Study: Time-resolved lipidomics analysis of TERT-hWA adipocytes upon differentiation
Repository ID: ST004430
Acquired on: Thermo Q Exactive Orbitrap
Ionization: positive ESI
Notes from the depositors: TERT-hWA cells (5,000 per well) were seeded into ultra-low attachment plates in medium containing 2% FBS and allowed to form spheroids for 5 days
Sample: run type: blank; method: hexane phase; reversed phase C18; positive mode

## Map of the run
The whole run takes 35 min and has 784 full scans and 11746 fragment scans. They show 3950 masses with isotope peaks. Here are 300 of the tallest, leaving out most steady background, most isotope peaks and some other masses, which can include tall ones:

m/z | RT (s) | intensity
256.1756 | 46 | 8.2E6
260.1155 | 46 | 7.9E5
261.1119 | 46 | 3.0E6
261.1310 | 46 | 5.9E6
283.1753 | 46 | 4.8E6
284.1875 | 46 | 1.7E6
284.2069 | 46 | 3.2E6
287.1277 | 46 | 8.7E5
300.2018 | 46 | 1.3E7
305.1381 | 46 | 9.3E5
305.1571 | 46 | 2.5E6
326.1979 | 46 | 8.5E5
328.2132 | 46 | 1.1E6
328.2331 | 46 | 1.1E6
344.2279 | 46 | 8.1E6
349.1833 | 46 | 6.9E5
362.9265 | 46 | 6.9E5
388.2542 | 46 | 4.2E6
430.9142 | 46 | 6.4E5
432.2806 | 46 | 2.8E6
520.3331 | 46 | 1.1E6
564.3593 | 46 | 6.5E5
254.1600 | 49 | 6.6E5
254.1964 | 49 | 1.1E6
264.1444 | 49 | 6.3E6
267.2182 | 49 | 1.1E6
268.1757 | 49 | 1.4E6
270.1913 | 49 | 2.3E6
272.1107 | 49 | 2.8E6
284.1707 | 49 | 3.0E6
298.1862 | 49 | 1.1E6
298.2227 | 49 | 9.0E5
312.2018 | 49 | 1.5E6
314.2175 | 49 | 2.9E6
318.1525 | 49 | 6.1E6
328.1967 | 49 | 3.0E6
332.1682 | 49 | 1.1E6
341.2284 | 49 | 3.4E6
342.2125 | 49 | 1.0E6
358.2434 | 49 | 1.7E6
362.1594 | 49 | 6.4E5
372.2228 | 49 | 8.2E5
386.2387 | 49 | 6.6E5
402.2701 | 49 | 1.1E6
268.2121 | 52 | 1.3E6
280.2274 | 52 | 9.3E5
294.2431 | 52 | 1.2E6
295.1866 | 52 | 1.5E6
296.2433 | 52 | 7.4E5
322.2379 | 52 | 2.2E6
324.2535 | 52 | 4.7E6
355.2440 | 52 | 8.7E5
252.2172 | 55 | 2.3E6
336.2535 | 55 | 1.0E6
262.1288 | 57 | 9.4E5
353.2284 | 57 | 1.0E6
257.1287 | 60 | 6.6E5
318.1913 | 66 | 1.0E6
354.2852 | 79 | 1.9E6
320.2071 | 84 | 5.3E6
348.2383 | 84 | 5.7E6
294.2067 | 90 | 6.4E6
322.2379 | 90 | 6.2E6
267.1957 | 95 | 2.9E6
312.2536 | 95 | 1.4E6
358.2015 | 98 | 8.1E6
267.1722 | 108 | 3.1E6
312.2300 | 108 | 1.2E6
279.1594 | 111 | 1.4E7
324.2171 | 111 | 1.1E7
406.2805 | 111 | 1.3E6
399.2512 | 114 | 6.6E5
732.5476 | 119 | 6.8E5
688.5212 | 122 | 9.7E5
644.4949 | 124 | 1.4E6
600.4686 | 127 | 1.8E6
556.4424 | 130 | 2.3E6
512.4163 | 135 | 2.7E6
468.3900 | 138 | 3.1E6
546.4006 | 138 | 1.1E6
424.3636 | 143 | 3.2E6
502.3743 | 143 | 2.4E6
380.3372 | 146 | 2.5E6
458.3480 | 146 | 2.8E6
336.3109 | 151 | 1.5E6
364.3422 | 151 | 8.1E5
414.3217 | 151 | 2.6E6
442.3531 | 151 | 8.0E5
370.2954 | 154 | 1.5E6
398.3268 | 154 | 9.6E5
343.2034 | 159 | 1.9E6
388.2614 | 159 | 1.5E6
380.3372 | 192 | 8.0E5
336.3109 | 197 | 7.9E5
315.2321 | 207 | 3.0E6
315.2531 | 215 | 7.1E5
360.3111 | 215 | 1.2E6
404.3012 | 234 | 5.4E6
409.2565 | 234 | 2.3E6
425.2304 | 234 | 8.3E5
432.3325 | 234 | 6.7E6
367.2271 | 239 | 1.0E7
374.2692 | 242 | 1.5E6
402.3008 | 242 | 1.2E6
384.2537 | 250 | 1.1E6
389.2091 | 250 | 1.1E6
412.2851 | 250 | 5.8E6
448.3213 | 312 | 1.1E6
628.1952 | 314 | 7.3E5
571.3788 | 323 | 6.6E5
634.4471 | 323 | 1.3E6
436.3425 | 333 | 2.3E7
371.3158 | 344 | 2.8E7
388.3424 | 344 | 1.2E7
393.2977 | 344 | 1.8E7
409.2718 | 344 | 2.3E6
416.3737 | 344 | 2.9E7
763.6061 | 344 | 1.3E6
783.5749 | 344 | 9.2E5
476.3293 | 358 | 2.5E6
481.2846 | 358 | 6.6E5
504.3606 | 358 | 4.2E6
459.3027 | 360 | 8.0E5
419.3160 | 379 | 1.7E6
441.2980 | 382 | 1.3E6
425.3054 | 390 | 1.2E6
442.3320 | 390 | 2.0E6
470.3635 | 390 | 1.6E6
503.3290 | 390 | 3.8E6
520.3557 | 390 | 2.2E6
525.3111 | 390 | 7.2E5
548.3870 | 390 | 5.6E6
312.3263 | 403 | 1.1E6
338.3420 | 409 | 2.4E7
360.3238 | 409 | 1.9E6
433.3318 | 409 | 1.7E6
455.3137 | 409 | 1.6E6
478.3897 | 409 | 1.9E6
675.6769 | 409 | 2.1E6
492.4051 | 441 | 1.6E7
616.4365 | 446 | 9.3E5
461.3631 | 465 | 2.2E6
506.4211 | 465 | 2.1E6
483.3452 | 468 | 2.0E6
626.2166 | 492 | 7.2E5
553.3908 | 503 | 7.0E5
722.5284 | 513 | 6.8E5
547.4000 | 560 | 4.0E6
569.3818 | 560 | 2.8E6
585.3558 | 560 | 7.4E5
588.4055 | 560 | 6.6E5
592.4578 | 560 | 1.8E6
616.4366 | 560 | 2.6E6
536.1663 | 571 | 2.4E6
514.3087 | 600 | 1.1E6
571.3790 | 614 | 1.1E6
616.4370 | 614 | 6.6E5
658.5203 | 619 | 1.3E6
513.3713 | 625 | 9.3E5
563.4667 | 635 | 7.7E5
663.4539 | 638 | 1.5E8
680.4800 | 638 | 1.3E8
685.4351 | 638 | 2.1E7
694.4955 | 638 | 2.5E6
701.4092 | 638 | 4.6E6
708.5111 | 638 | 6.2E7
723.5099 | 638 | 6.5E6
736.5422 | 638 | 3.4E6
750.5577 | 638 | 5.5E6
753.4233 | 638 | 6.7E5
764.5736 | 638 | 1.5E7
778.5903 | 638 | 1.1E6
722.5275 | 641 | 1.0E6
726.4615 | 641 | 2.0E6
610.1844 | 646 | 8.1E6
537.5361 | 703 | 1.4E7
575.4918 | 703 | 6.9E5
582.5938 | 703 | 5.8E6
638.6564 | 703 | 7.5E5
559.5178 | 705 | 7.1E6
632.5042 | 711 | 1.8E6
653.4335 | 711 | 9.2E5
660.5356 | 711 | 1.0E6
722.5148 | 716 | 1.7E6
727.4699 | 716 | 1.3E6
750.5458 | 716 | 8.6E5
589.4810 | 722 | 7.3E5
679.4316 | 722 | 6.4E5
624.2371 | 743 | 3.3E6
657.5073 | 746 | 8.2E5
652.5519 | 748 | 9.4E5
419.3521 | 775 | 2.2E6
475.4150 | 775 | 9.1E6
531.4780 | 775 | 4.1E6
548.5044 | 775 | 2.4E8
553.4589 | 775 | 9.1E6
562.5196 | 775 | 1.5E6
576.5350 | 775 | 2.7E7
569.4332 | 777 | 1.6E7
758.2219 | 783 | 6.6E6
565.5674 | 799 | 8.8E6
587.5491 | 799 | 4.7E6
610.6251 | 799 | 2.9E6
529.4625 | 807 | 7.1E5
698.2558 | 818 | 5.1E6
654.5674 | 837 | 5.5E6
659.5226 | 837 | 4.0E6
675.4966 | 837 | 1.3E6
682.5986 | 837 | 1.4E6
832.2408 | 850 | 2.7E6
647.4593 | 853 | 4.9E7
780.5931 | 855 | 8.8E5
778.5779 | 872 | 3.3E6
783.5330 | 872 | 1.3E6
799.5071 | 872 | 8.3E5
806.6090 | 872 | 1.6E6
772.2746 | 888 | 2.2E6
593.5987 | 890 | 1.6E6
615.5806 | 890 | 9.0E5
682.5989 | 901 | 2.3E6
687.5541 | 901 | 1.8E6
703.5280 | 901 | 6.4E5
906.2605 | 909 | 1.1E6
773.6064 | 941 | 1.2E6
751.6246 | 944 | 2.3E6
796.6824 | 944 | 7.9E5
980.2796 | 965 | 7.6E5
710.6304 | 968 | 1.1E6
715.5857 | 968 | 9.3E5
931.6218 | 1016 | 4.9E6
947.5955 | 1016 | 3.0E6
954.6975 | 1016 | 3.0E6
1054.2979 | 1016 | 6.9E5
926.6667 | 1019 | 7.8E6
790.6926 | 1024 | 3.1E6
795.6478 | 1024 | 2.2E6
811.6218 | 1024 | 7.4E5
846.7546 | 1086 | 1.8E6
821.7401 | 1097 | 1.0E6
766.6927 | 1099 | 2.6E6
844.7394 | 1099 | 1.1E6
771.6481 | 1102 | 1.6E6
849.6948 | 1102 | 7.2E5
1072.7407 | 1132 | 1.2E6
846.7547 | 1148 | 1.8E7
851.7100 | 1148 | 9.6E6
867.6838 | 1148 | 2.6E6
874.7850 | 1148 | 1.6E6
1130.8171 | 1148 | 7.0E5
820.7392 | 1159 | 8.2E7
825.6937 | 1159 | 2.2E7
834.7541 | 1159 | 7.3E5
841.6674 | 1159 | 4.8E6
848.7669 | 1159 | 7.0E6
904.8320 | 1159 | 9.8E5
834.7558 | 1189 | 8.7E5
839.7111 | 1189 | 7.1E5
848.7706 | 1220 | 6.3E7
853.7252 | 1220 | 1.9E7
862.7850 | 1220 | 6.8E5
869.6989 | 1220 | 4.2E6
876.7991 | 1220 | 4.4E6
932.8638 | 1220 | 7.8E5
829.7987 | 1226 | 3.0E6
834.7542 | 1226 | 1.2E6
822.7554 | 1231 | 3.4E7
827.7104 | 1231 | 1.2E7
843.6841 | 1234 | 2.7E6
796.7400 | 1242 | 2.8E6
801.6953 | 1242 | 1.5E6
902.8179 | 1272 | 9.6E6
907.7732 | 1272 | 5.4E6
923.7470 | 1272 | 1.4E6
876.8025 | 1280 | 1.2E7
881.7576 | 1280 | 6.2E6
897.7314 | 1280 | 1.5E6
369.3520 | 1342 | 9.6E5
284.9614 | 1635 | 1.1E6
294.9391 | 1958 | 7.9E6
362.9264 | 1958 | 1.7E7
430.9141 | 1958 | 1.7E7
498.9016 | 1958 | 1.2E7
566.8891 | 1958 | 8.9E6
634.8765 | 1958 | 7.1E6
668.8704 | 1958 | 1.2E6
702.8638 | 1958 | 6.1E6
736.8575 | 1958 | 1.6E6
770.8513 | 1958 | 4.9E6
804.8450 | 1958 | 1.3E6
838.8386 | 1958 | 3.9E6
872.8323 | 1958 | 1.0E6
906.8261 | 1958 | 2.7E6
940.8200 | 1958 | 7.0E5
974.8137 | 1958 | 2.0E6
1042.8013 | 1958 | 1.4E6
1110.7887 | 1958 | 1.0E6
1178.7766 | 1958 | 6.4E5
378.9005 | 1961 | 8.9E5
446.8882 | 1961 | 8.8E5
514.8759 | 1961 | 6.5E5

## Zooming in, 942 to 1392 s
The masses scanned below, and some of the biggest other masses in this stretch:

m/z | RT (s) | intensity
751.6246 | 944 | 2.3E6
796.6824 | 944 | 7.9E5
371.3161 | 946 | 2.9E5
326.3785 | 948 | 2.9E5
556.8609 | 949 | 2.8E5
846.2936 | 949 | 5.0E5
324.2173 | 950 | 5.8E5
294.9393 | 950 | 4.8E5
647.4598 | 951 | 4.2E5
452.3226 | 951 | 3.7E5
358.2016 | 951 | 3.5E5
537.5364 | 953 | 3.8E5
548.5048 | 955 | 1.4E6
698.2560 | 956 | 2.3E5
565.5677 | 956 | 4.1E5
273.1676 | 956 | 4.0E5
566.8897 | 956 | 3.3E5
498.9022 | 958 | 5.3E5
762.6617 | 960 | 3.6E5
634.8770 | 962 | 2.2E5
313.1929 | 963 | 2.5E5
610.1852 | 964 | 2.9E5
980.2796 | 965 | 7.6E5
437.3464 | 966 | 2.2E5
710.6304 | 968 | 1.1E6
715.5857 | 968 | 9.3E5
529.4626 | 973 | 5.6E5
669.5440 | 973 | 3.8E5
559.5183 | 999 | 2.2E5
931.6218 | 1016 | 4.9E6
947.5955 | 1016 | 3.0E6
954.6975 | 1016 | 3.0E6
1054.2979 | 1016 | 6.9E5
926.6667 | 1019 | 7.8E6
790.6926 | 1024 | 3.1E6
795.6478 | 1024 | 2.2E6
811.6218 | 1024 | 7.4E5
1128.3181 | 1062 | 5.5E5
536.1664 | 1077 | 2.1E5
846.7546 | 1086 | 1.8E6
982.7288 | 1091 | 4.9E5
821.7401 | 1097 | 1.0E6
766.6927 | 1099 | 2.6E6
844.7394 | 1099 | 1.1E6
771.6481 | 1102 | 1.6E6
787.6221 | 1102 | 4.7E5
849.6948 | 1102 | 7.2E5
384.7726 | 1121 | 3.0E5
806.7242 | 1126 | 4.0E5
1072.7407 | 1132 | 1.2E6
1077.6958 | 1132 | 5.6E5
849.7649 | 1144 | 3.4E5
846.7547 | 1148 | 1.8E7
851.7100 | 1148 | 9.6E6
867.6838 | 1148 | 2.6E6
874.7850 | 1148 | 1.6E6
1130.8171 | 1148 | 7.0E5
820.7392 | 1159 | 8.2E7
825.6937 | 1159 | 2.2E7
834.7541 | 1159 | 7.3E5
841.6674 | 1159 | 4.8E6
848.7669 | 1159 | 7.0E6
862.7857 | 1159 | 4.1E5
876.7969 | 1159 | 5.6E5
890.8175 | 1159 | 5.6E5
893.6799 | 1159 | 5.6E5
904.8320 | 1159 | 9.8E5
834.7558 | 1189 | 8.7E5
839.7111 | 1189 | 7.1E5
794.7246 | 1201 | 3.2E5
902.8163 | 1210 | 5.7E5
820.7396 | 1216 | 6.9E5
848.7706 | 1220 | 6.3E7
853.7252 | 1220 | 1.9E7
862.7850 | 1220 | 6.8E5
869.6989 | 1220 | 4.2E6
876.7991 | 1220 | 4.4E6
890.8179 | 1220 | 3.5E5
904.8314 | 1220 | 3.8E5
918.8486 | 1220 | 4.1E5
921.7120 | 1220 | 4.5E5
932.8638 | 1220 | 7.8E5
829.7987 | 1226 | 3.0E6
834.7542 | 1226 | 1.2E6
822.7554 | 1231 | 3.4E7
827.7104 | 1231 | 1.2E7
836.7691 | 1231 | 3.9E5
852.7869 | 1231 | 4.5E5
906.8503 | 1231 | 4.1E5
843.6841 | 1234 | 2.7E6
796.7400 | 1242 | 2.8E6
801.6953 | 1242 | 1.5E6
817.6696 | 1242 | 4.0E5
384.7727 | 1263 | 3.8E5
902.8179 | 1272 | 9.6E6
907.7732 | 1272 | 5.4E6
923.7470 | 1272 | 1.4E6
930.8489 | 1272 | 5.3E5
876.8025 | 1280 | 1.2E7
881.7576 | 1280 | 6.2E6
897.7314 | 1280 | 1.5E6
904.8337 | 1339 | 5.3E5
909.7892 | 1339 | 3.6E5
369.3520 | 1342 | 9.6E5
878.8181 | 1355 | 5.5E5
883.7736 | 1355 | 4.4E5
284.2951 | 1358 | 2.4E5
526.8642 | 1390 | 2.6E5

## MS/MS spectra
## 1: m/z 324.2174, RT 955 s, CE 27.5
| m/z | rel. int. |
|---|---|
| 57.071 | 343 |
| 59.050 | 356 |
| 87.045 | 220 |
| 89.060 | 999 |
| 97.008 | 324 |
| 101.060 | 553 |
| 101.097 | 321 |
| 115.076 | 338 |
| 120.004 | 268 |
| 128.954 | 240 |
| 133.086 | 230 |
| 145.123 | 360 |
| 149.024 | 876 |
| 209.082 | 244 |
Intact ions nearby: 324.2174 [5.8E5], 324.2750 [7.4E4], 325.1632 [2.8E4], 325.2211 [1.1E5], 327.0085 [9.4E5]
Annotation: [M+NH4]+ of C18H26O4; a weak lead is Dipentyl phthalate, CCCCCOC(=O)c1ccccc1C(=O)OCCCCC or something close to it. Confidence 0.56.
Assigned peaks:
m/z 57.071 C4H9+
m/z 59.050 C3H7O+
m/z 87.045 C4H7O2+
m/z 101.060 C5H9O2+
m/z 101.097 C6H13O+
m/z 115.076 C6H11O2+
m/z 145.123 C8H17O2+
m/z 149.024 C8H5O3+
m/z 209.082 C11H13O4+

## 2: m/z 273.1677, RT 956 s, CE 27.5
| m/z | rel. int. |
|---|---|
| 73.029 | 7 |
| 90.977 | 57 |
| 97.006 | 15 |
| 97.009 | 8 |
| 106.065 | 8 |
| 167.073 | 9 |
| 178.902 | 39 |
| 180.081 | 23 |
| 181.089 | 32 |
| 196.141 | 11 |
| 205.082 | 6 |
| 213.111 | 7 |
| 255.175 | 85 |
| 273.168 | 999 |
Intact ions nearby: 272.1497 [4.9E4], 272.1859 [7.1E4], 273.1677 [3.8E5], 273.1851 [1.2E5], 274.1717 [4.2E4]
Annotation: The ion is C12H26NaO5+. This ion alone may not settle the call.

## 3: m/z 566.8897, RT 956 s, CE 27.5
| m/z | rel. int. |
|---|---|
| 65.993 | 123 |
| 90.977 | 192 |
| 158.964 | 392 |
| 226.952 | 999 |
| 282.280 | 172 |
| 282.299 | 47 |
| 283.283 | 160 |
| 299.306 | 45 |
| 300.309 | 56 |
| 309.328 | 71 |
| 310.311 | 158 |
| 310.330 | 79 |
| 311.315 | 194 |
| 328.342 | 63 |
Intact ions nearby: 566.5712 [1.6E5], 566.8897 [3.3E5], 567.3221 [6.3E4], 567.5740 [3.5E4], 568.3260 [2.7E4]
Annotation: Reads as salt cluster ion. Confidence 0.82.

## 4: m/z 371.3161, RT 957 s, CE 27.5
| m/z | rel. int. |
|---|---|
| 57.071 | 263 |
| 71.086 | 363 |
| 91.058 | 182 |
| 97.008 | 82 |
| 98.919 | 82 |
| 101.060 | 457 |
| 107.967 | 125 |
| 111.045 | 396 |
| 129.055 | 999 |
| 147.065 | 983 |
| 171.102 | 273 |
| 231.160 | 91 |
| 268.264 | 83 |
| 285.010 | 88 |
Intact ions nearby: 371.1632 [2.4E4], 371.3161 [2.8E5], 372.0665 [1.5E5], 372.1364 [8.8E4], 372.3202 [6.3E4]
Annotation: [M+H]+ of C22H42O4, probably Di(2-ethylhexyl) adipate, CCCCC(CC)COC(=O)CCCCC(=O)OCC(CC)CCCC. Confidence 0.86.
Assigned peaks:
m/z 57.071 C4H9+ (*CCCC)
m/z 71.086 C5H11+
m/z 101.060 C5H9O2+
m/z 111.045 C6H7O2+
m/z 129.055 C6H9O3+
m/z 147.065 C6H11O4+
m/z 171.102 C9H15O3+
m/z 231.160 C12H23O4+
Possible structures for C22H42O4 [M+H]+ (probability):
Di(2-ethylhexyl) adipate, CCCCC(CC)COC(=O)CCCCC(=O)OCC(CC)CCCC: 0.86
none of these: 0.14

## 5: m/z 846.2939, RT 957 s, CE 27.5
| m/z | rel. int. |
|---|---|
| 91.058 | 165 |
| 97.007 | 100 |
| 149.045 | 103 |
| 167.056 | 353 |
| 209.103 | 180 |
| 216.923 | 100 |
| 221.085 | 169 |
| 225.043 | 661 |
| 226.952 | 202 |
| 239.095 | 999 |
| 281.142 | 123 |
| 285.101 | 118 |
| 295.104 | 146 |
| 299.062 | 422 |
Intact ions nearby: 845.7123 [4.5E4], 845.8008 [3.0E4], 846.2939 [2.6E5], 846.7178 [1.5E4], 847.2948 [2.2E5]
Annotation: Reads as siloxane background ion. Confidence 0.95.

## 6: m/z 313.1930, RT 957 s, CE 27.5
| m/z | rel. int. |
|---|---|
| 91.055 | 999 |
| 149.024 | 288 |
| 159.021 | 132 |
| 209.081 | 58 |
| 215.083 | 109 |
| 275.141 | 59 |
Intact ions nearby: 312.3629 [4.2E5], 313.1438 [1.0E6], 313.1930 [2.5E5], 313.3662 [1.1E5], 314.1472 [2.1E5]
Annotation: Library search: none. Formula candidates: C17H30O3P+, score 0.35. Low-mass fragments fit 91.055 C7H7+. Often a marker: 91.055 (benzyl or tropylium); isomers are possible. The spectrum may be mixed.

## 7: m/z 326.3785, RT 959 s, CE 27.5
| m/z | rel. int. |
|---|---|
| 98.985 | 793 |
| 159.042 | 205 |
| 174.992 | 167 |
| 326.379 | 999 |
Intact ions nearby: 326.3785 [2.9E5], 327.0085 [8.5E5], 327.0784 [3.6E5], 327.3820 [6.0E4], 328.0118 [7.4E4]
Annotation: Tentative composition C22H48N+. Some main peaks are unassigned, so the spectrum may be mixed.

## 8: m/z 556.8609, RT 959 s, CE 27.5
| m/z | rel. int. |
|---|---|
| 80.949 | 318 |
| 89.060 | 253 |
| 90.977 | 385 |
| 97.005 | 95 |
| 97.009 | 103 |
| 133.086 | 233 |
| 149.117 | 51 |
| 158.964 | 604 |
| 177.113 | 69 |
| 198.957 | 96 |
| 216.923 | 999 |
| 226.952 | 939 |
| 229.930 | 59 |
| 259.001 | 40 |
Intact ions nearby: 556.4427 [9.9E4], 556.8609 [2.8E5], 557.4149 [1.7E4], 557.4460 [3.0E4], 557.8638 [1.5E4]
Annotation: Reads as inorganic or metal-containing ion. Confidence 0.80.

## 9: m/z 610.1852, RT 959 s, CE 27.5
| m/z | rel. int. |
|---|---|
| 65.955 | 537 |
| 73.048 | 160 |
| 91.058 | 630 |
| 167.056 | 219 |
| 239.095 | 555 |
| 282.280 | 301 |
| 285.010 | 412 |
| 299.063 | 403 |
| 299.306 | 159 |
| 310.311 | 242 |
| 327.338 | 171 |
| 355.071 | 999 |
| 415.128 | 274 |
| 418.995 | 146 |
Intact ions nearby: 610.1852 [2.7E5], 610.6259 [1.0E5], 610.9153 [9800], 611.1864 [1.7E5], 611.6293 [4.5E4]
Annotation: Reads as siloxane background ion. Confidence 0.95.

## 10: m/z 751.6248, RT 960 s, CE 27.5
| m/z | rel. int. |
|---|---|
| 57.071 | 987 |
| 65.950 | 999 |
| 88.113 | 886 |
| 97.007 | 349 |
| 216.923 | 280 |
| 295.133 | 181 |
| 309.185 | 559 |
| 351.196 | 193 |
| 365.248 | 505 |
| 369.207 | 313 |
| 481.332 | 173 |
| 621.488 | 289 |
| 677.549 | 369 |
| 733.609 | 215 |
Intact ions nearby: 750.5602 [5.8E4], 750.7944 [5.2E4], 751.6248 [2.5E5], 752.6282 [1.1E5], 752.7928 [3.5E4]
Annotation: Tentative composition C49H83O5+. A better scan would help confirm this. Confidence 0.79.
Assigned peaks:
m/z 57.071 C4H9+
m/z 295.133 C19H19O3+
m/z 309.185 C21H25O2+
m/z 351.196 C23H27O3+
m/z 365.248 C25H33O2+
m/z 369.207 C23H29O4+
m/z 481.332 C31H45O4+
m/z 621.488 C41H65O4+

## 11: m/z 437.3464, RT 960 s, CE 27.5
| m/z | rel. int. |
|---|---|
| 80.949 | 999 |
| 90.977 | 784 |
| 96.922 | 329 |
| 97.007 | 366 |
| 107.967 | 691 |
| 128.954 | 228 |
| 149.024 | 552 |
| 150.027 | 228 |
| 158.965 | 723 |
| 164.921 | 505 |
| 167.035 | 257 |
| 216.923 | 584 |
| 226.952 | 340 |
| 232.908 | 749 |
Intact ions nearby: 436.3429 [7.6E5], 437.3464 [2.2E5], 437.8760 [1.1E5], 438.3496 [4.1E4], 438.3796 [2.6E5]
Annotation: The ion is C26H46NO4+. The selected precursor is its M+1 isotope peak.

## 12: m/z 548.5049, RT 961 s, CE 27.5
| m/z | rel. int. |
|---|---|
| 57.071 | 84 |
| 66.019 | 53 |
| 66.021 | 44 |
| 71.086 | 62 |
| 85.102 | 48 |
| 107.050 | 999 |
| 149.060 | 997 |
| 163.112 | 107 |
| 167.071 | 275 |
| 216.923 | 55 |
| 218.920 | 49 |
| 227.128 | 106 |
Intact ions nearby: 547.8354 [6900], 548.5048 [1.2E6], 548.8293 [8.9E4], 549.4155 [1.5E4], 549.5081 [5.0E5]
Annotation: Likely Irganox 1076, CCCCCCCCCCCCCCCCCCOC(=O)CCc1cc(C(C)(C)C)c(O)c(C(C)(C)C)c1 or a close isomer (C35H62O3, [M+NH4]+). Confidence 0.83. Class: Fatty Acyls.
Assigned peaks:
m/z 57.071 C4H9+
m/z 71.086 C5H11+
m/z 85.102 C6H13+
m/z 107.050 C7H7O+
m/z 149.060 C9H9O2+
m/z 163.112 C11H15O+
m/z 167.071 C9H11O3+

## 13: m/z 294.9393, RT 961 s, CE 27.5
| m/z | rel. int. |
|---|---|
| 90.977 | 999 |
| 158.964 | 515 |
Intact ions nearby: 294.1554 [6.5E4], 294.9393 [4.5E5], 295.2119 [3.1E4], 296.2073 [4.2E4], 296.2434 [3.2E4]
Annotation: Reads as salt cluster ion. Confidence 0.80.

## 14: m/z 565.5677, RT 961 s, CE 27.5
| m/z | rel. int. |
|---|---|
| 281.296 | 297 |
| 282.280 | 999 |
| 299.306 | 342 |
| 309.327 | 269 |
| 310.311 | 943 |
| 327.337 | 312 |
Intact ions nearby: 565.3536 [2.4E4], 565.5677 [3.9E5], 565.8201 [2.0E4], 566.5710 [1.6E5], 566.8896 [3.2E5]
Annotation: Likely N-[2-(hexadecanoylamino)ethyl]octadecanamide, CCCCCCCCCCCCCCCCCC(=O)NCCNC(=O)CCCCCCCCCCCCCCC or a close isomer (C36H72N2O2, [M+H]+). Confidence 0.73.
Assigned peaks:
m/z 281.296 C18H37N2+
m/z 282.280 C18H36NO+
m/z 299.306 C18H39N2O+
m/z 309.327 C20H41N2+
m/z 310.311 C20H40NO+
m/z 327.337 C20H43N2O+

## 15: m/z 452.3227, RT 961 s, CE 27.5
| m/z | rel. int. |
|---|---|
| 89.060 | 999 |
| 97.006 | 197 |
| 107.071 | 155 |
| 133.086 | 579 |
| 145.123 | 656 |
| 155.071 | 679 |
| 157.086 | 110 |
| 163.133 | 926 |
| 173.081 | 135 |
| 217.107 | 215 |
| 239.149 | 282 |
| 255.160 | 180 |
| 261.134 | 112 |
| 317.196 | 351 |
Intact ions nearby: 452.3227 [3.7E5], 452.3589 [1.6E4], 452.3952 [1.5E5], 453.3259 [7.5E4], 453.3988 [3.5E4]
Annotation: [M+NH4]+ of C22H42O8, probably Bis[2-(2-butoxyethoxy)ethyl] hexandioate, CCCCOCCOCCOC(=O)CCCCC(=O)OCCOCCOCCCC. Confidence 0.72.
Assigned peaks:
m/z 89.060 C4H9O2+
m/z 107.071 C4H11O3+
m/z 133.086 C6H13O3+
m/z 145.123 C8H17O2+ (*CCOCCOCCCC)
m/z 155.071 C8H11O3+
m/z 157.086 C8H13O3+
m/z 163.133 C8H19O3+ (*OCCOCCOCCCC)
m/z 173.081 C8H13O4+
m/z 217.107 C10H17O5+
m/z 239.149 C10H23O6+
Possible structures for C22H42O8 [M+NH4]+ (probability):
Bis[2-(2-butoxyethoxy)ethyl] hexandioate, CCCCOCCOCCOC(=O)CCCCC(=O)OCCOCCOCCCC: 0.72
none of these: 0.28

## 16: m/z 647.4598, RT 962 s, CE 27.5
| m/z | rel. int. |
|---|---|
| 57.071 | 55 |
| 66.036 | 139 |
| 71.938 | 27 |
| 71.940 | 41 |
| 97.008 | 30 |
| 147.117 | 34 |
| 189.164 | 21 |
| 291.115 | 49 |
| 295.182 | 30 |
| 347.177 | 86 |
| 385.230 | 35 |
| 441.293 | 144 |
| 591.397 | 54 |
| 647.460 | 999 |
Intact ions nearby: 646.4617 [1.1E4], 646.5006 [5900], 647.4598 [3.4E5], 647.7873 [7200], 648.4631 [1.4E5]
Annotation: [M+H]+ of C42H63O3P; best candidate, uncertain: Irgafos 168, CC(C)(C)c1ccc(OP(Oc2ccc(C(C)(C)C)cc2C(C)(C)C)Oc2ccc(C(C)(C)C)cc2C(C)(C)C)c(C(C)(C)C)c1. Confidence 0.58.
Assigned peaks:
m/z 57.071 C4H9+
m/z 147.117 C11H15+
m/z 189.164 C14H21+
m/z 291.115 C16H20O3P+
m/z 347.177 C20H28O3P+
m/z 591.397 C38H56O3P+
m/z 647.460 C42H64O3P+ (precursor)
Possible structures for C42H63O3P [M+H]+ (probability):
Irgafos 168, CC(C)(C)c1ccc(OP(Oc2ccc(C(C)(C)C)cc2C(C)(C)C)Oc2ccc(C(C)(C)C)cc2C(C)(C)C)c(C(C)(C)C)c1: 0.58
tris(3,5-ditert-butylphenyl) phosphite, CC(C)(C)c1cc(OP(Oc2cc(C(C)(C)C)cc(C(C)(C)C)c2)Oc2cc(C(C)(C)C)cc(C(C)(C)C)c2)cc(C(C)(C)C)c1: 0.07
none of these: 0.35

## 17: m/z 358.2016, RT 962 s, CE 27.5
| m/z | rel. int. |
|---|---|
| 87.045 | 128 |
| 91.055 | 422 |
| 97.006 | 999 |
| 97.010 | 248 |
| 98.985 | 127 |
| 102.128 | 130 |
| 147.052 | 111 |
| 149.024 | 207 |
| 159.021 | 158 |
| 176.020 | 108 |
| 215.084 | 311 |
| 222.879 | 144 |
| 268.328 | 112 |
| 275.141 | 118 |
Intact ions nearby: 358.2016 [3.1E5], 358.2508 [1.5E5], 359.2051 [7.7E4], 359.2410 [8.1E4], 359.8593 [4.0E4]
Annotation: Tentative composition C21H28NO4+. A better scan would help confirm this. Some main peaks are unassigned, so the spectrum may be mixed.

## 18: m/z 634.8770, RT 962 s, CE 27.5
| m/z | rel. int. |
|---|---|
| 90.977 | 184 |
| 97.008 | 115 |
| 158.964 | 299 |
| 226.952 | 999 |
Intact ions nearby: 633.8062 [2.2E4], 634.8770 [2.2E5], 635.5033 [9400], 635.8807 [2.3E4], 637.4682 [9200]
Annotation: Reads as salt cluster ion. Confidence 0.80.

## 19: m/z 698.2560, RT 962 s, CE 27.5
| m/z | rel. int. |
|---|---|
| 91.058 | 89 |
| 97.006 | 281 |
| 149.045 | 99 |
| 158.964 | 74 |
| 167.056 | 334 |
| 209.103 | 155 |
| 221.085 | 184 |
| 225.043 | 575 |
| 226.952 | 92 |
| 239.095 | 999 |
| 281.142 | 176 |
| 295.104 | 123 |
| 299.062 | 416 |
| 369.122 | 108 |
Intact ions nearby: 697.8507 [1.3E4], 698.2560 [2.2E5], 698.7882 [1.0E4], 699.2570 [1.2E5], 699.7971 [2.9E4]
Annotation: Reads as siloxane background ion. Confidence 0.95.

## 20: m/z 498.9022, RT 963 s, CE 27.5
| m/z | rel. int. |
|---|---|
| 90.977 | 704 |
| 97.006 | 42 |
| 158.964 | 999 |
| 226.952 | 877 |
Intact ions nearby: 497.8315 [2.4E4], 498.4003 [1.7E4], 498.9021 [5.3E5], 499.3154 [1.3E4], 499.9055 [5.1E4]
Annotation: Reads as salt cluster ion. Confidence 0.96.

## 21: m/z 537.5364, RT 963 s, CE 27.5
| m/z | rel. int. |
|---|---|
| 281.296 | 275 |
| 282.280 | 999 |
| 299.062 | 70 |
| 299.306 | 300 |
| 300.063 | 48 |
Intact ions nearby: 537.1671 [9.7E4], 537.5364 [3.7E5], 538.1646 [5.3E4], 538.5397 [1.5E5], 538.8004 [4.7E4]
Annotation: Likely N-[2-(hexadecanoylamino)ethyl]hexadecanamide, CCCCCCCCCCCCCCCC(=O)NCCNC(=O)CCCCCCCCCCCCCCC or a close isomer (C34H68N2O2, [M+H]+). Confidence 0.73.
Assigned peaks:
m/z 281.296 C18H37N2+
m/z 282.280 C18H36NO+
m/z 299.306 C18H39N2O+

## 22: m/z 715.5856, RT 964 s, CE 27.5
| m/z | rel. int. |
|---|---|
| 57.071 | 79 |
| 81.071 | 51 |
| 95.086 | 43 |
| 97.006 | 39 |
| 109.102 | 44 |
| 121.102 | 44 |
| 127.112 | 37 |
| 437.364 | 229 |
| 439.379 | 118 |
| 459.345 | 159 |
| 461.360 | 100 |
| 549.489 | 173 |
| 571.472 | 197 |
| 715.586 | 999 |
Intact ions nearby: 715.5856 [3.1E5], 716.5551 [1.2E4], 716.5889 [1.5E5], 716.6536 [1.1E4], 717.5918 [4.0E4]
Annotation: Tentative composition C43H80NaO6+.
Assigned peaks:
m/z 57.071 C4H9+
m/z 81.071 C6H9+
m/z 95.086 C7H11+
m/z 109.102 C8H13+
m/z 121.102 C9H13+
m/z 127.112 C8H15O+
m/z 437.364 C27H49O4+
m/z 439.379 C27H51O4+
m/z 459.345 C27H48NaO4+
m/z 549.489 C35H65O4+
m/z 571.472 C35H64NaO4+
m/z 715.586 C43H80NaO6+ (precursor)

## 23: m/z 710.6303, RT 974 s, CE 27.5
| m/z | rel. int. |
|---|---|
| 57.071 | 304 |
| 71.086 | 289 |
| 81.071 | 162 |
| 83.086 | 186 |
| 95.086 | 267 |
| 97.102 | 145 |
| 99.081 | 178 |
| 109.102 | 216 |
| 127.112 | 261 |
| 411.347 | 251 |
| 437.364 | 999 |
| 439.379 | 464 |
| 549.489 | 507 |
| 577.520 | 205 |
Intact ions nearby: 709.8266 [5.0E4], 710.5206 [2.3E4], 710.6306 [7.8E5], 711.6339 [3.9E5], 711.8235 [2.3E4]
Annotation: [M+NH4]+ of TG 40:1, C43H80O6 (rule-based lipid annotation).
Assigned peaks:
m/z 57.071 C4H9+
m/z 71.086 C5H11+
m/z 81.071 C6H9+
m/z 83.086 C6H11+
m/z 95.086 C7H11+
m/z 97.102 C7H13+
m/z 99.081 C6H11O+
m/z 109.102 C8H13+
m/z 127.112 C8H15O+
m/z 411.347 C25H47O4+
m/z 437.364 C27H49O4+
m/z 439.379 C27H51O4+
m/z 549.489 C35H65O4+
m/z 577.520 C37H69O4+

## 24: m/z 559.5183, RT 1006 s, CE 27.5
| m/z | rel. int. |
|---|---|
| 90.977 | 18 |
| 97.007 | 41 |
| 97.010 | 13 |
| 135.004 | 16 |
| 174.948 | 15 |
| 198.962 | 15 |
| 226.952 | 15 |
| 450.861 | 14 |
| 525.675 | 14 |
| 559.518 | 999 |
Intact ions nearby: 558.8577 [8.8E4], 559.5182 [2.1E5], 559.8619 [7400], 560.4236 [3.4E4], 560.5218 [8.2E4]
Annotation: The ion is C34H68N2NaO2+. This ion alone may not settle the call.

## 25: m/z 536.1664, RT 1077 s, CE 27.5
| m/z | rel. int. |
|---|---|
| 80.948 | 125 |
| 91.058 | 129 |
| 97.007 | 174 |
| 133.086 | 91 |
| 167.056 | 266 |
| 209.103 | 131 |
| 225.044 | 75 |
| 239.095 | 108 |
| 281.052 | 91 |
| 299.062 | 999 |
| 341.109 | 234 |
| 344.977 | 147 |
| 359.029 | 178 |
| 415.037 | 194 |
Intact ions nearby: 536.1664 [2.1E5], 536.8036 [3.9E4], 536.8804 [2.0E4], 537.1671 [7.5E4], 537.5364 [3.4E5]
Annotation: Reads as siloxane background ion. Confidence 0.95.

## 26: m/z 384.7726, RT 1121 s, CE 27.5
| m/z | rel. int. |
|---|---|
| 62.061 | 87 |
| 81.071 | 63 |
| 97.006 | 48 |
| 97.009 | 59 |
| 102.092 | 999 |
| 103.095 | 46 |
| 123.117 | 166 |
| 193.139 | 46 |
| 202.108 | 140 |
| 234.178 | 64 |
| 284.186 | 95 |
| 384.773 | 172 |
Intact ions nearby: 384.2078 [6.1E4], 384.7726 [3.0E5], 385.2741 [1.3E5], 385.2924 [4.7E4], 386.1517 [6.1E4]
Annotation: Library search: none. Formula: undetermined. Low-mass fragments fit 123.117 C9H15+, 102.092 C5H12NO+.

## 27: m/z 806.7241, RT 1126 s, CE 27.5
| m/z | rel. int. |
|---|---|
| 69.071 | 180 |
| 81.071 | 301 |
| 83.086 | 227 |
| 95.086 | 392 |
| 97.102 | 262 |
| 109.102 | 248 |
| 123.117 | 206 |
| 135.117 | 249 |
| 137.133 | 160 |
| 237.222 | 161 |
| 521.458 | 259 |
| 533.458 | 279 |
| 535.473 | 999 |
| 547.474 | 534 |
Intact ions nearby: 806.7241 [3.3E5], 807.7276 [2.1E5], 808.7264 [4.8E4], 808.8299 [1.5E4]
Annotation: Lipid: TG 47:2 (C50H92O6, [M+NH4]+).
Assigned peaks:
m/z 69.071 C5H9+
m/z 81.071 C6H9+
m/z 83.086 C6H11+
m/z 95.086 C7H11+
m/z 97.102 C7H13+
m/z 109.102 C8H13+
m/z 123.117 C9H15+
m/z 135.117 C10H15+
m/z 137.133 C10H17+
m/z 237.222 C16H29O+
m/z 521.458 C33H61O4+
m/z 533.458 C34H61O4+
m/z 535.473 C34H63O4+
m/z 547.474 C35H63O4+

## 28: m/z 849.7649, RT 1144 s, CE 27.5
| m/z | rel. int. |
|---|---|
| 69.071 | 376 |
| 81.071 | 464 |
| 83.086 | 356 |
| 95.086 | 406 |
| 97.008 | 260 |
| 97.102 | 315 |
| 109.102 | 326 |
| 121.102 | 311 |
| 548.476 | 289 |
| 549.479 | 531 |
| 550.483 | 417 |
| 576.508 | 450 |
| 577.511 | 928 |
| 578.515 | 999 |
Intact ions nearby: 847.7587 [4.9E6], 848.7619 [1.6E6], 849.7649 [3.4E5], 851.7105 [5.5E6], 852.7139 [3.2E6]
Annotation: The ion is C52H101N2O6+. This ion alone may not settle the call. Confidence 0.95.
Assigned peaks:
m/z 69.071 C5H9+
m/z 81.071 C6H9+
m/z 83.086 C6H11+
m/z 95.086 C7H11+
m/z 97.102 C7H13+
m/z 109.102 C8H13+
m/z 121.102 C9H13+
m/z 550.483 C34H64NO4+
m/z 578.515 C36H68NO4+

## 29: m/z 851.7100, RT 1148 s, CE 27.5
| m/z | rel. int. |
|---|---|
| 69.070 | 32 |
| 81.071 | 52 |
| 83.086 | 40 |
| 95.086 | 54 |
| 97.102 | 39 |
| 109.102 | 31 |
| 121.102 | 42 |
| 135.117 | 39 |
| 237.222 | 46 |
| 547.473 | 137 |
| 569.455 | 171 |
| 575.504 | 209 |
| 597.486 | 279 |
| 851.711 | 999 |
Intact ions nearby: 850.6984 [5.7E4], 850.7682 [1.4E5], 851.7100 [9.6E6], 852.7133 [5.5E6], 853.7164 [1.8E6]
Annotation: Likely formula C53H96O6 ([M+Na]+, ion C53H96NaO6+). Confidence 0.94.
Assigned peaks:
m/z 69.070 C5H9+
m/z 81.071 C6H9+
m/z 83.086 C6H11+
m/z 95.086 C7H11+
m/z 97.102 C7H13+
m/z 109.102 C8H13+
m/z 121.102 C9H13+
m/z 135.117 C10H15+
m/z 237.222 C16H29O+
m/z 547.473 C35H63O4+
m/z 569.455 C35H62NaO4+
m/z 575.504 C37H67O4+
m/z 597.486 C37H66NaO4+
m/z 851.711 C53H96NaO6+ (precursor)

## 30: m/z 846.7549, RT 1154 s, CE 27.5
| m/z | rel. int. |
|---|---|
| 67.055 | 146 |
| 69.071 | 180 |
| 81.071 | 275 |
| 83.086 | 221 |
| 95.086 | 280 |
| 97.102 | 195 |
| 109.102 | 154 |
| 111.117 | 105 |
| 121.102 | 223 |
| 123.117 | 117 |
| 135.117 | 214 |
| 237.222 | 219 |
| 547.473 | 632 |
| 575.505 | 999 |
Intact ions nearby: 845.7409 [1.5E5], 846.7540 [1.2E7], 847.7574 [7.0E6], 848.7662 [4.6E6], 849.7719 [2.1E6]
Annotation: Elutes with scan 29, and the two masses fit one molecule, C53H96O6, as [M+Na]+ there and [M+NH4]+ here. triacylglycerol; TG 50:3; C53H96O6; [M+NH4]+.
Assigned peaks:
m/z 67.055 C5H7+
m/z 69.071 C5H9+
m/z 81.071 C6H9+
m/z 83.086 C6H11+
m/z 95.086 C7H11+
m/z 97.102 C7H13+
m/z 109.102 C8H13+
m/z 111.117 C8H15+
m/z 121.102 C9H13+
m/z 123.117 C9H15+
m/z 135.117 C10H15+
m/z 237.222 C16H29O+
m/z 547.473 C35H63O4+
m/z 575.505 C37H67O4+

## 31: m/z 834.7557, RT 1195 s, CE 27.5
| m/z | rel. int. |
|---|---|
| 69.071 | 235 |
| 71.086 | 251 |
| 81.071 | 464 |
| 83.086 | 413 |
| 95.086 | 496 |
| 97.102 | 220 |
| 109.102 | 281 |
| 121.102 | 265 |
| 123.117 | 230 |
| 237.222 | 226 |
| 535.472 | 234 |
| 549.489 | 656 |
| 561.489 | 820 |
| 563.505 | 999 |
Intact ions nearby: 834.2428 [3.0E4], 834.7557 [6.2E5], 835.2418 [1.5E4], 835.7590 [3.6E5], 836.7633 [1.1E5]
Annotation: Lipid: TG 49:2 (C52H96O6, [M+NH4]+).
Assigned peaks:
m/z 69.071 C5H9+
m/z 71.086 C5H11+
m/z 81.071 C6H9+
m/z 83.086 C6H11+
m/z 95.086 C7H11+
m/z 97.102 C7H13+
m/z 109.102 C8H13+
m/z 121.102 C9H13+
m/z 123.117 C9H15+
m/z 237.222 C16H29O+
m/z 535.472 C34H63O4+
m/z 549.489 C35H65O4+
m/z 561.489 C36H65O4+
m/z 563.505 C36H67O4+

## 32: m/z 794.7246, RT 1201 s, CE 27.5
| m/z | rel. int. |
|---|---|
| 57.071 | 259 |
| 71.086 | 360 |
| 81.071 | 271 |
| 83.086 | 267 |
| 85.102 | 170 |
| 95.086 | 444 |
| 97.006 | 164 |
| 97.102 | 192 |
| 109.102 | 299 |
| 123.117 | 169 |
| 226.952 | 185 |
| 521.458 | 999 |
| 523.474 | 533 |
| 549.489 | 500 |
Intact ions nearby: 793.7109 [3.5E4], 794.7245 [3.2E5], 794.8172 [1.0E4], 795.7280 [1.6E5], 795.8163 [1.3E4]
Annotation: Level 3: TG 46:1 | C49H92O6 | [M+NH4]+.
Assigned peaks:
m/z 57.071 C4H9+
m/z 71.086 C5H11+
m/z 81.071 C6H9+
m/z 83.086 C6H11+
m/z 85.102 C6H13+
m/z 95.086 C7H11+
m/z 97.102 C7H13+
m/z 109.102 C8H13+
m/z 123.117 C9H15+
m/z 521.458 C33H61O4+
m/z 523.474 C33H63O4+
m/z 549.489 C35H65O4+

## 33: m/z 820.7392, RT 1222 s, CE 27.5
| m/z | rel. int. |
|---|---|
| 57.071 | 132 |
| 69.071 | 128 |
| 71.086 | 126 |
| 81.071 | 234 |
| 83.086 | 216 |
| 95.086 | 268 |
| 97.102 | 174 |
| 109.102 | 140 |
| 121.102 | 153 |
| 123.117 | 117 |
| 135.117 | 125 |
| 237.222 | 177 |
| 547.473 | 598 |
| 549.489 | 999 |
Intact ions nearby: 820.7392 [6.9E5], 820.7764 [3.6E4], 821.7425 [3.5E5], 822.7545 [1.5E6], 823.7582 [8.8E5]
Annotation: triacylglycerol; TG 48:2; C51H94O6; [M+NH4]+.
Assigned peaks:
m/z 57.071 C4H9+
m/z 69.071 C5H9+
m/z 71.086 C5H11+
m/z 81.071 C6H9+
m/z 83.086 C6H11+
m/z 95.086 C7H11+
m/z 97.102 C7H13+
m/z 109.102 C8H13+
m/z 121.102 C9H13+
m/z 123.117 C9H15+
m/z 135.117 C10H15+
m/z 237.222 C16H29O+
m/z 547.473 C35H63O4+
m/z 549.489 C35H65O4+

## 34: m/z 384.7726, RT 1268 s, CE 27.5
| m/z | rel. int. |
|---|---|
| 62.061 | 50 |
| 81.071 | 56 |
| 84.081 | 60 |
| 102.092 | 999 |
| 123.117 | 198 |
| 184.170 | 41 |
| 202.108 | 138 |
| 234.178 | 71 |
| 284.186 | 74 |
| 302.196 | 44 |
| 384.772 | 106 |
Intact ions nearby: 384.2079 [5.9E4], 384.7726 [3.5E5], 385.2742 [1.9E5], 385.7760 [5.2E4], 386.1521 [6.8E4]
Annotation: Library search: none. Formula: undetermined. Low-mass fragments fit 123.117 C9H15+, 102.092 C5H12NO+.

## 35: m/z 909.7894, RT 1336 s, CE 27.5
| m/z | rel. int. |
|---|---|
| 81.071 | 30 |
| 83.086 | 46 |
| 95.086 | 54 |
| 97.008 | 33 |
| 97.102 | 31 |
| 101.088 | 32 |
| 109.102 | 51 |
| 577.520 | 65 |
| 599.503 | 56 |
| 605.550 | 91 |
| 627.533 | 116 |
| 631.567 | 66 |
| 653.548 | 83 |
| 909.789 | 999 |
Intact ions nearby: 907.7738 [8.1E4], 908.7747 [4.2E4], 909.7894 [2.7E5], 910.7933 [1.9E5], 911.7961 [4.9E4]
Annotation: Tentative composition C57H106NaO6+.
Assigned peaks:
m/z 81.071 C6H9+
m/z 83.086 C6H11+
m/z 95.086 C7H11+
m/z 97.102 C7H13+
m/z 109.102 C8H13+
m/z 577.520 C37H69O4+
m/z 599.503 C37H68NaO4+
m/z 627.533 C39H72NaO4+
m/z 631.567 C41H75O4+
m/z 653.548 C41H74NaO4+
m/z 909.789 C57H106NaO6+ (precursor)

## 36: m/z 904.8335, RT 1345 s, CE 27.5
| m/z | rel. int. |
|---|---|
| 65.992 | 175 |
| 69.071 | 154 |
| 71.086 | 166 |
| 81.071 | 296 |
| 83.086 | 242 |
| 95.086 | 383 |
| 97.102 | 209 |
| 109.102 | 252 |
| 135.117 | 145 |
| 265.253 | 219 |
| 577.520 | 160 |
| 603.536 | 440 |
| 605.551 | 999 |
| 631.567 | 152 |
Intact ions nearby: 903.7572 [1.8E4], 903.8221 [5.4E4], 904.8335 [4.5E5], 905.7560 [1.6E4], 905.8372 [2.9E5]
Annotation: triacylglycerol; TG 54:2; C57H106O6; [M+NH4]+.
Assigned peaks:
m/z 69.071 C5H9+
m/z 71.086 C5H11+
m/z 81.071 C6H9+
m/z 83.086 C6H11+
m/z 95.086 C7H11+
m/z 97.102 C7H13+
m/z 109.102 C8H13+
m/z 135.117 C10H15+
m/z 265.253 C18H33O+
m/z 577.520 C37H69O4+
m/z 603.536 C39H71O4+
m/z 605.551 C39H73O4+
m/z 631.567 C41H75O4+

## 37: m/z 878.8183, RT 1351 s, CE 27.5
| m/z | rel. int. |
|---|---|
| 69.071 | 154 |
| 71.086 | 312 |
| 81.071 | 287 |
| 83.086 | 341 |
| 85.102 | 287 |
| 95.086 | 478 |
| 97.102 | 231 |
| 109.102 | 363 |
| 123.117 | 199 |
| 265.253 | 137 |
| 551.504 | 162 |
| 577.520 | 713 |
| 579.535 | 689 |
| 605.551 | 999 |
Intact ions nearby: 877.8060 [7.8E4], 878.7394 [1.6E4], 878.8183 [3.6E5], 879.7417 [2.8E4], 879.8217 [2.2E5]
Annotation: [M+NH4]+ of TG 52:1, C55H104O6 (rule-based lipid annotation). Only the total of carbons and double bonds is known.
Assigned peaks:
m/z 69.071 C5H9+
m/z 71.086 C5H11+
m/z 81.071 C6H9+
m/z 83.086 C6H11+
m/z 85.102 C6H13+
m/z 95.086 C7H11+
m/z 97.102 C7H13+
m/z 109.102 C8H13+
m/z 123.117 C9H15+
m/z 265.253 C18H33O+
m/z 551.504 C35H67O4+
m/z 577.520 C37H69O4+
m/z 579.535 C37H71O4+
m/z 605.551 C39H73O4+

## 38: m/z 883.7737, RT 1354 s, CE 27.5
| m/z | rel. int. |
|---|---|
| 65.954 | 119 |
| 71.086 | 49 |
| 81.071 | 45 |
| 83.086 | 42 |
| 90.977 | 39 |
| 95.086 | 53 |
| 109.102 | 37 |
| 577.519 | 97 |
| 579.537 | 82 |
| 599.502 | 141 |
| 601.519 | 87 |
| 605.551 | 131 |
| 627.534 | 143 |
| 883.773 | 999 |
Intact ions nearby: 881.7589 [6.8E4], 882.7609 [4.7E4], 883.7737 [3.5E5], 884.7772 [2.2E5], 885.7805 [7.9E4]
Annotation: Comes out with scan 37, and the two masses fit one molecule, C55H104O6, as [M+NH4]+ there and [M+Na]+ here. So this ion is probably C55H104NaO6+.
Assigned peaks:
m/z 71.086 C5H11+
m/z 81.071 C6H9+
m/z 83.086 C6H11+
m/z 95.086 C7H11+
m/z 109.102 C8H13+
m/z 579.537 C37H71O4+
m/z 599.502 C37H68NaO4+
m/z 627.534 C39H72NaO4+
m/z 883.773 C55H104NaO6+ (precursor)

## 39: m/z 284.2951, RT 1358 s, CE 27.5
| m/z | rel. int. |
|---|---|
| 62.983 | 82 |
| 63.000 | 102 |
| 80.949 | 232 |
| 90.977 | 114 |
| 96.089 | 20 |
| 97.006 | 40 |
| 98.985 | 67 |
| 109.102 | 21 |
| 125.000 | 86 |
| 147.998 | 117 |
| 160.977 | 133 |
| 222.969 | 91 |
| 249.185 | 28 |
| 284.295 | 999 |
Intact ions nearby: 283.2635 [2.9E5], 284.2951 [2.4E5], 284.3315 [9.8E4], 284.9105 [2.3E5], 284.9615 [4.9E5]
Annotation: Tentative composition C18H38NO+. May be an in-source fragment. The spectrum may be mixed.

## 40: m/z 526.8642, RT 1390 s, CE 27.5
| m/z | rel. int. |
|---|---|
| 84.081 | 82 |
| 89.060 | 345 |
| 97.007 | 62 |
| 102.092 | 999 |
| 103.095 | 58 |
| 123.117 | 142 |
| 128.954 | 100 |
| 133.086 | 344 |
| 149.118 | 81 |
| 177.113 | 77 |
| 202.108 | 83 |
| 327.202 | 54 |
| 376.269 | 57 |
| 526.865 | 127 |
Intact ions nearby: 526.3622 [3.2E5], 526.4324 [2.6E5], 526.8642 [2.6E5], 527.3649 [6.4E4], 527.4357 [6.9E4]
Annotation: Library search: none. Formula: undetermined. Low-mass fragments fit 149.118 C7H17O3+, 133.086 C6H13O3+, 123.117 C9H15+, 102.092 C5H12NO+, 89.060 C4H9O2+, 84.081 C5H10N+. Often a marker: 133.086 (polyethylene glycol unit), 89.060 (polyethylene glycol unit); isomers are possible. The spectrum may be mixed.

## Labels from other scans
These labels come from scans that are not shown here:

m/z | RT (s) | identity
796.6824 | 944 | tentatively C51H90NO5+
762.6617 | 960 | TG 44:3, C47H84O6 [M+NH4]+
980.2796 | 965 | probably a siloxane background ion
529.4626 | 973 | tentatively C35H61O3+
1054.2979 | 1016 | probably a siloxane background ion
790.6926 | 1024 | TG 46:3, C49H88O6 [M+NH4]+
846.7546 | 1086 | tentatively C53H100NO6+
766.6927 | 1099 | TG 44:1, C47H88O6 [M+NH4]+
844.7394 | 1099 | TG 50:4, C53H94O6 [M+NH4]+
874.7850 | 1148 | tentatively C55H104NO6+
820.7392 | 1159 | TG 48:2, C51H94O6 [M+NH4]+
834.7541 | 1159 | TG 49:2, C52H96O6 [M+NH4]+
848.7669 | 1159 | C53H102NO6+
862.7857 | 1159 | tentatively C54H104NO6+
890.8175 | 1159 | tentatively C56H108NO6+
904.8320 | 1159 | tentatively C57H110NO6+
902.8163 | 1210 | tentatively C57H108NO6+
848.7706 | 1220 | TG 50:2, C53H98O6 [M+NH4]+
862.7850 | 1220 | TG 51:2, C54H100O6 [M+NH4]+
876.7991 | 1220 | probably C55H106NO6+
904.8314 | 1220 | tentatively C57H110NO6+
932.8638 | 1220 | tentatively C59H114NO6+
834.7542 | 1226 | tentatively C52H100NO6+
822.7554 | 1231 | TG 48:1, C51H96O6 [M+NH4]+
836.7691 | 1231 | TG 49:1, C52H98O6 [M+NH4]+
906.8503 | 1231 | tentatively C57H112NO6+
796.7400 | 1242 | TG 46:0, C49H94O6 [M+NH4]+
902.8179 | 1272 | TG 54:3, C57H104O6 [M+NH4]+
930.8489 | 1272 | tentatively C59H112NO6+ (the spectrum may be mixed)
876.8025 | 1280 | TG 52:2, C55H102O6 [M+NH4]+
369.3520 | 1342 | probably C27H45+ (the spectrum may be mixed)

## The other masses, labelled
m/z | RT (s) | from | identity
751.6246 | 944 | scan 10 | tentatively C49H83O5+
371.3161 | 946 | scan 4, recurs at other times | likely Di(2-ethylhexyl) adipate, C22H42O4 [M+H]+, usually a lab contaminant (perhaps background, or a peak's tail)
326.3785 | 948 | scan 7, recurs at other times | tentatively C22H48N+ (the spectrum may be mixed) (perhaps background, or a peak's tail)
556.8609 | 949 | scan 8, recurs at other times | probably an inorganic or metal-containing ion (perhaps background, or a peak's tail)
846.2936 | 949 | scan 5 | probably a siloxane background ion
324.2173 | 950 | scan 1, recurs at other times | tentatively Dipentyl phthalate or an isomer, C18H26O4 [M+NH4]+, usually a lab contaminant (perhaps background, or a peak's tail)
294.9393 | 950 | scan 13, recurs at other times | probably a salt cluster ion (perhaps background, or a peak's tail)
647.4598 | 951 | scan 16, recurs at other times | tentatively Irgafos 168, C42H63O3P [M+H]+, usually a lab contaminant (perhaps background, or a peak's tail)
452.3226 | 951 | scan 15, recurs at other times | likely Bis[2-(2-butoxyethoxy)ethyl] hexandioate, C22H42O8 [M+NH4]+, usually a lab contaminant (perhaps background, or a peak's tail)
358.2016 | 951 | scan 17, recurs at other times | tentatively C21H28NO4+ (the spectrum may be mixed) (perhaps background, or a peak's tail)
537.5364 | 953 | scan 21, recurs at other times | likely N-[2-(hexadecanoylamino)ethyl]hexadecanamide or an isomer, C34H68N2O2 [M+H]+, usually a lab contaminant (perhaps background, or a peak's tail)
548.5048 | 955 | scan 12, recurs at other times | likely Irganox 1076 or an isomer, C35H62O3 [M+NH4]+, usually a lab contaminant (perhaps background, or a peak's tail)
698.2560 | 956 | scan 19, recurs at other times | probably a siloxane background ion (perhaps background, or a peak's tail)
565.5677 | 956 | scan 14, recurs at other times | likely N-[2-(hexadecanoylamino)ethyl]octadecanamide or an isomer, C36H72N2O2 [M+H]+, usually a lab contaminant (perhaps background, or a peak's tail)
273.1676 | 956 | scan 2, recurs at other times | probably C12H26NaO5+ (perhaps background, or a peak's tail)
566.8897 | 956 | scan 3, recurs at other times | probably a salt cluster ion (perhaps background, or a peak's tail)
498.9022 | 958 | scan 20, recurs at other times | probably a salt cluster ion (perhaps background, or a peak's tail)
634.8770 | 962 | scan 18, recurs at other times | probably a salt cluster ion (perhaps background, or a peak's tail)
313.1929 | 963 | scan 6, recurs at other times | unknown (perhaps background, or a peak's tail)
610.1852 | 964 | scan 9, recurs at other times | probably a siloxane background ion (perhaps background, or a peak's tail)
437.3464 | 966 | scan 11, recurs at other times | perhaps an isotope peak of C26H46NO4+ (perhaps background, or a peak's tail)
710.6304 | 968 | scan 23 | TG 40:1, C43H80O6 [M+NH4]+
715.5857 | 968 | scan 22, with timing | probably [M+Na]+ of the molecule that gives 710.6304 (TG 40:1)
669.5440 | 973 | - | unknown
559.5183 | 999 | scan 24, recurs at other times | probably C34H68N2NaO2+ (perhaps background, or a peak's tail)
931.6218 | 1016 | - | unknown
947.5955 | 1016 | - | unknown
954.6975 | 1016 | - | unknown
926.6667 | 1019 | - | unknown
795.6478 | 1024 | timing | probably [M+Na]+ of the molecule that gives 790.6926 (TG 46:3)
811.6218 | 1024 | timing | probably [M+K]+ of the molecule that gives 790.6926 (TG 46:3)
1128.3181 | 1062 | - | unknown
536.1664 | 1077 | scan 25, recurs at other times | probably a siloxane background ion (perhaps background, or a peak's tail)
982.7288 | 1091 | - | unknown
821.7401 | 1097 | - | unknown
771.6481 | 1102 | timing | probably [M+Na]+ of the molecule that gives 766.6927 (TG 44:1)
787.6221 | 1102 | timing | probably [M+K]+ of the molecule that gives 766.6927 (TG 44:1)
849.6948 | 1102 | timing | probably [M+Na]+ of the molecule that gives 844.7394 (TG 50:4)
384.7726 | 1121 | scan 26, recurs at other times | unknown (perhaps background, or a peak's tail)
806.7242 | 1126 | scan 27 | TG 47:2, C50H92O6 [M+NH4]+
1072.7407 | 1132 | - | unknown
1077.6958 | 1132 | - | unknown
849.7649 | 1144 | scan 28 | probably C52H101N2O6+
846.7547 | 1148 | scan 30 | TG 50:3, C53H96O6 [M+NH4]+
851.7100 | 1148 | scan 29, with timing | probably [M+Na]+ of the molecule that gives 846.7547 (TG 50:3)
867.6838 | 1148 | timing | probably [M+K]+ of the molecule that gives 846.7547 (TG 50:3)
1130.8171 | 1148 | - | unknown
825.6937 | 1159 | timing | probably [M+Na]+ of the molecule that gives 820.7392 (TG 48:2)
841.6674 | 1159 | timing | probably [M+K]+ of the molecule that gives 820.7392 (TG 48:2)
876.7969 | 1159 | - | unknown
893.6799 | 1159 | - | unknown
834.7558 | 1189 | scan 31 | TG 49:2, C52H96O6 [M+NH4]+
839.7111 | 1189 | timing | probably [M+Na]+ of the molecule that gives 834.7558 (TG 49:2)
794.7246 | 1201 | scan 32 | TG 46:1, C49H92O6 [M+NH4]+
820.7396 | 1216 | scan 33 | TG 48:2, C51H94O6 [M+NH4]+
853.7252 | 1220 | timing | probably [M+Na]+ of the molecule that gives 848.7706 (TG 50:2)
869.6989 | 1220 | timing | probably [M+K]+ of the molecule that gives 848.7706 (TG 50:2)
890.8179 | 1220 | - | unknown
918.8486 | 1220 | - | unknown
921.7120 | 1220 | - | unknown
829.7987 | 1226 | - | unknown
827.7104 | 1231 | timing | probably [M+Na]+ of the molecule that gives 822.7554 (TG 48:1)
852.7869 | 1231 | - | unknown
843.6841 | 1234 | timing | probably [M+K]+ of the molecule that gives 822.7554 (TG 48:1)
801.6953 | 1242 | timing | probably [M+Na]+ of the molecule that gives 796.7400 (TG 46:0)
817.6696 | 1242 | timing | probably [M+K]+ of the molecule that gives 796.7400 (TG 46:0)
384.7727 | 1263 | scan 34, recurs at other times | unknown (perhaps background, or a peak's tail)
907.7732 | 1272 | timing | probably [M+Na]+ of the molecule that gives 902.8179 (TG 54:3)
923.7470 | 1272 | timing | probably [M+K]+ of the molecule that gives 902.8179 (TG 54:3)
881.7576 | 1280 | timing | probably [M+Na]+ of the molecule that gives 876.8025 (TG 52:2)
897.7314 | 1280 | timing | probably [M+K]+ of the molecule that gives 876.8025 (TG 52:2)
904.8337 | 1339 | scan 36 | TG 54:2, C57H106O6 [M+NH4]+
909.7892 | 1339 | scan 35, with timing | probably [M+Na]+ of the molecule that gives 904.8337 (TG 54:2)
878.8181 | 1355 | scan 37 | TG 52:1, C55H104O6 [M+NH4]+
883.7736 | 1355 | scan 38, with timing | probably [M+Na]+ of the molecule that gives 878.8181 (TG 52:1)
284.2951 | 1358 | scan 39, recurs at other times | tentatively C18H38NO+ (the spectrum may be mixed) (perhaps background, or a peak's tail)
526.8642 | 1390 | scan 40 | unknown

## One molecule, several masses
- At 968 s, 2 masses probably come from one molecule, TG 40:1 (C43H80O6): 710.6304 [M+NH4]+ and 715.5857 [M+Na]+.
- At 1024 s, 3 masses probably come from one molecule, TG 46:3 (C49H88O6): 790.6926 [M+NH4]+, 795.6478 [M+Na]+ and 811.6218 [M+K]+.
- At 1099 s, 3 masses probably come from one molecule, TG 44:1 (C47H88O6): 766.6927 [M+NH4]+, 771.6481 [M+Na]+ and 787.6221 [M+K]+.
- At 1099 s, 2 masses probably come from one molecule, TG 50:4 (C53H94O6): 844.7394 [M+NH4]+ and 849.6948 [M+Na]+.
- At 1148 s, 3 masses probably come from one molecule, TG 50:3 (C53H96O6): 846.7547 [M+NH4]+, 851.7100 [M+Na]+ and 867.6838 [M+K]+.
- At 1159 s, 3 masses probably come from one molecule, TG 48:2 (C51H94O6): 820.7392 [M+NH4]+, 825.6937 [M+Na]+ and 841.6674 [M+K]+.
- At 1189 s, 2 masses probably come from one molecule, TG 49:2 (C52H96O6): 834.7558 [M+NH4]+ and 839.7111 [M+Na]+.
- At 1220 s, 3 masses probably come from one molecule, TG 50:2 (C53H98O6): 848.7706 [M+NH4]+, 853.7252 [M+Na]+ and 869.6989 [M+K]+.
- At 1231 s, 3 masses probably come from one molecule, TG 48:1 (C51H96O6): 822.7554 [M+NH4]+, 827.7104 [M+Na]+ and 843.6841 [M+K]+.
- At 1242 s, 3 masses probably come from one molecule, TG 46:0 (C49H94O6): 796.7400 [M+NH4]+, 801.6953 [M+Na]+ and 817.6696 [M+K]+.
- At 1272 s, 3 masses probably come from one molecule, TG 54:3 (C57H104O6): 902.8179 [M+NH4]+, 907.7732 [M+Na]+ and 923.7470 [M+K]+.
- At 1280 s, 3 masses probably come from one molecule, TG 52:2 (C55H102O6): 876.8025 [M+NH4]+, 881.7576 [M+Na]+ and 897.7314 [M+K]+.
- At 1339 s, 2 masses probably come from one molecule, TG 54:2 (C57H106O6): 904.8337 [M+NH4]+ and 909.7892 [M+Na]+.
- At 1355 s, 2 masses probably come from one molecule, TG 52:1 (C55H104O6): 878.8181 [M+NH4]+ and 883.7736 [M+Na]+.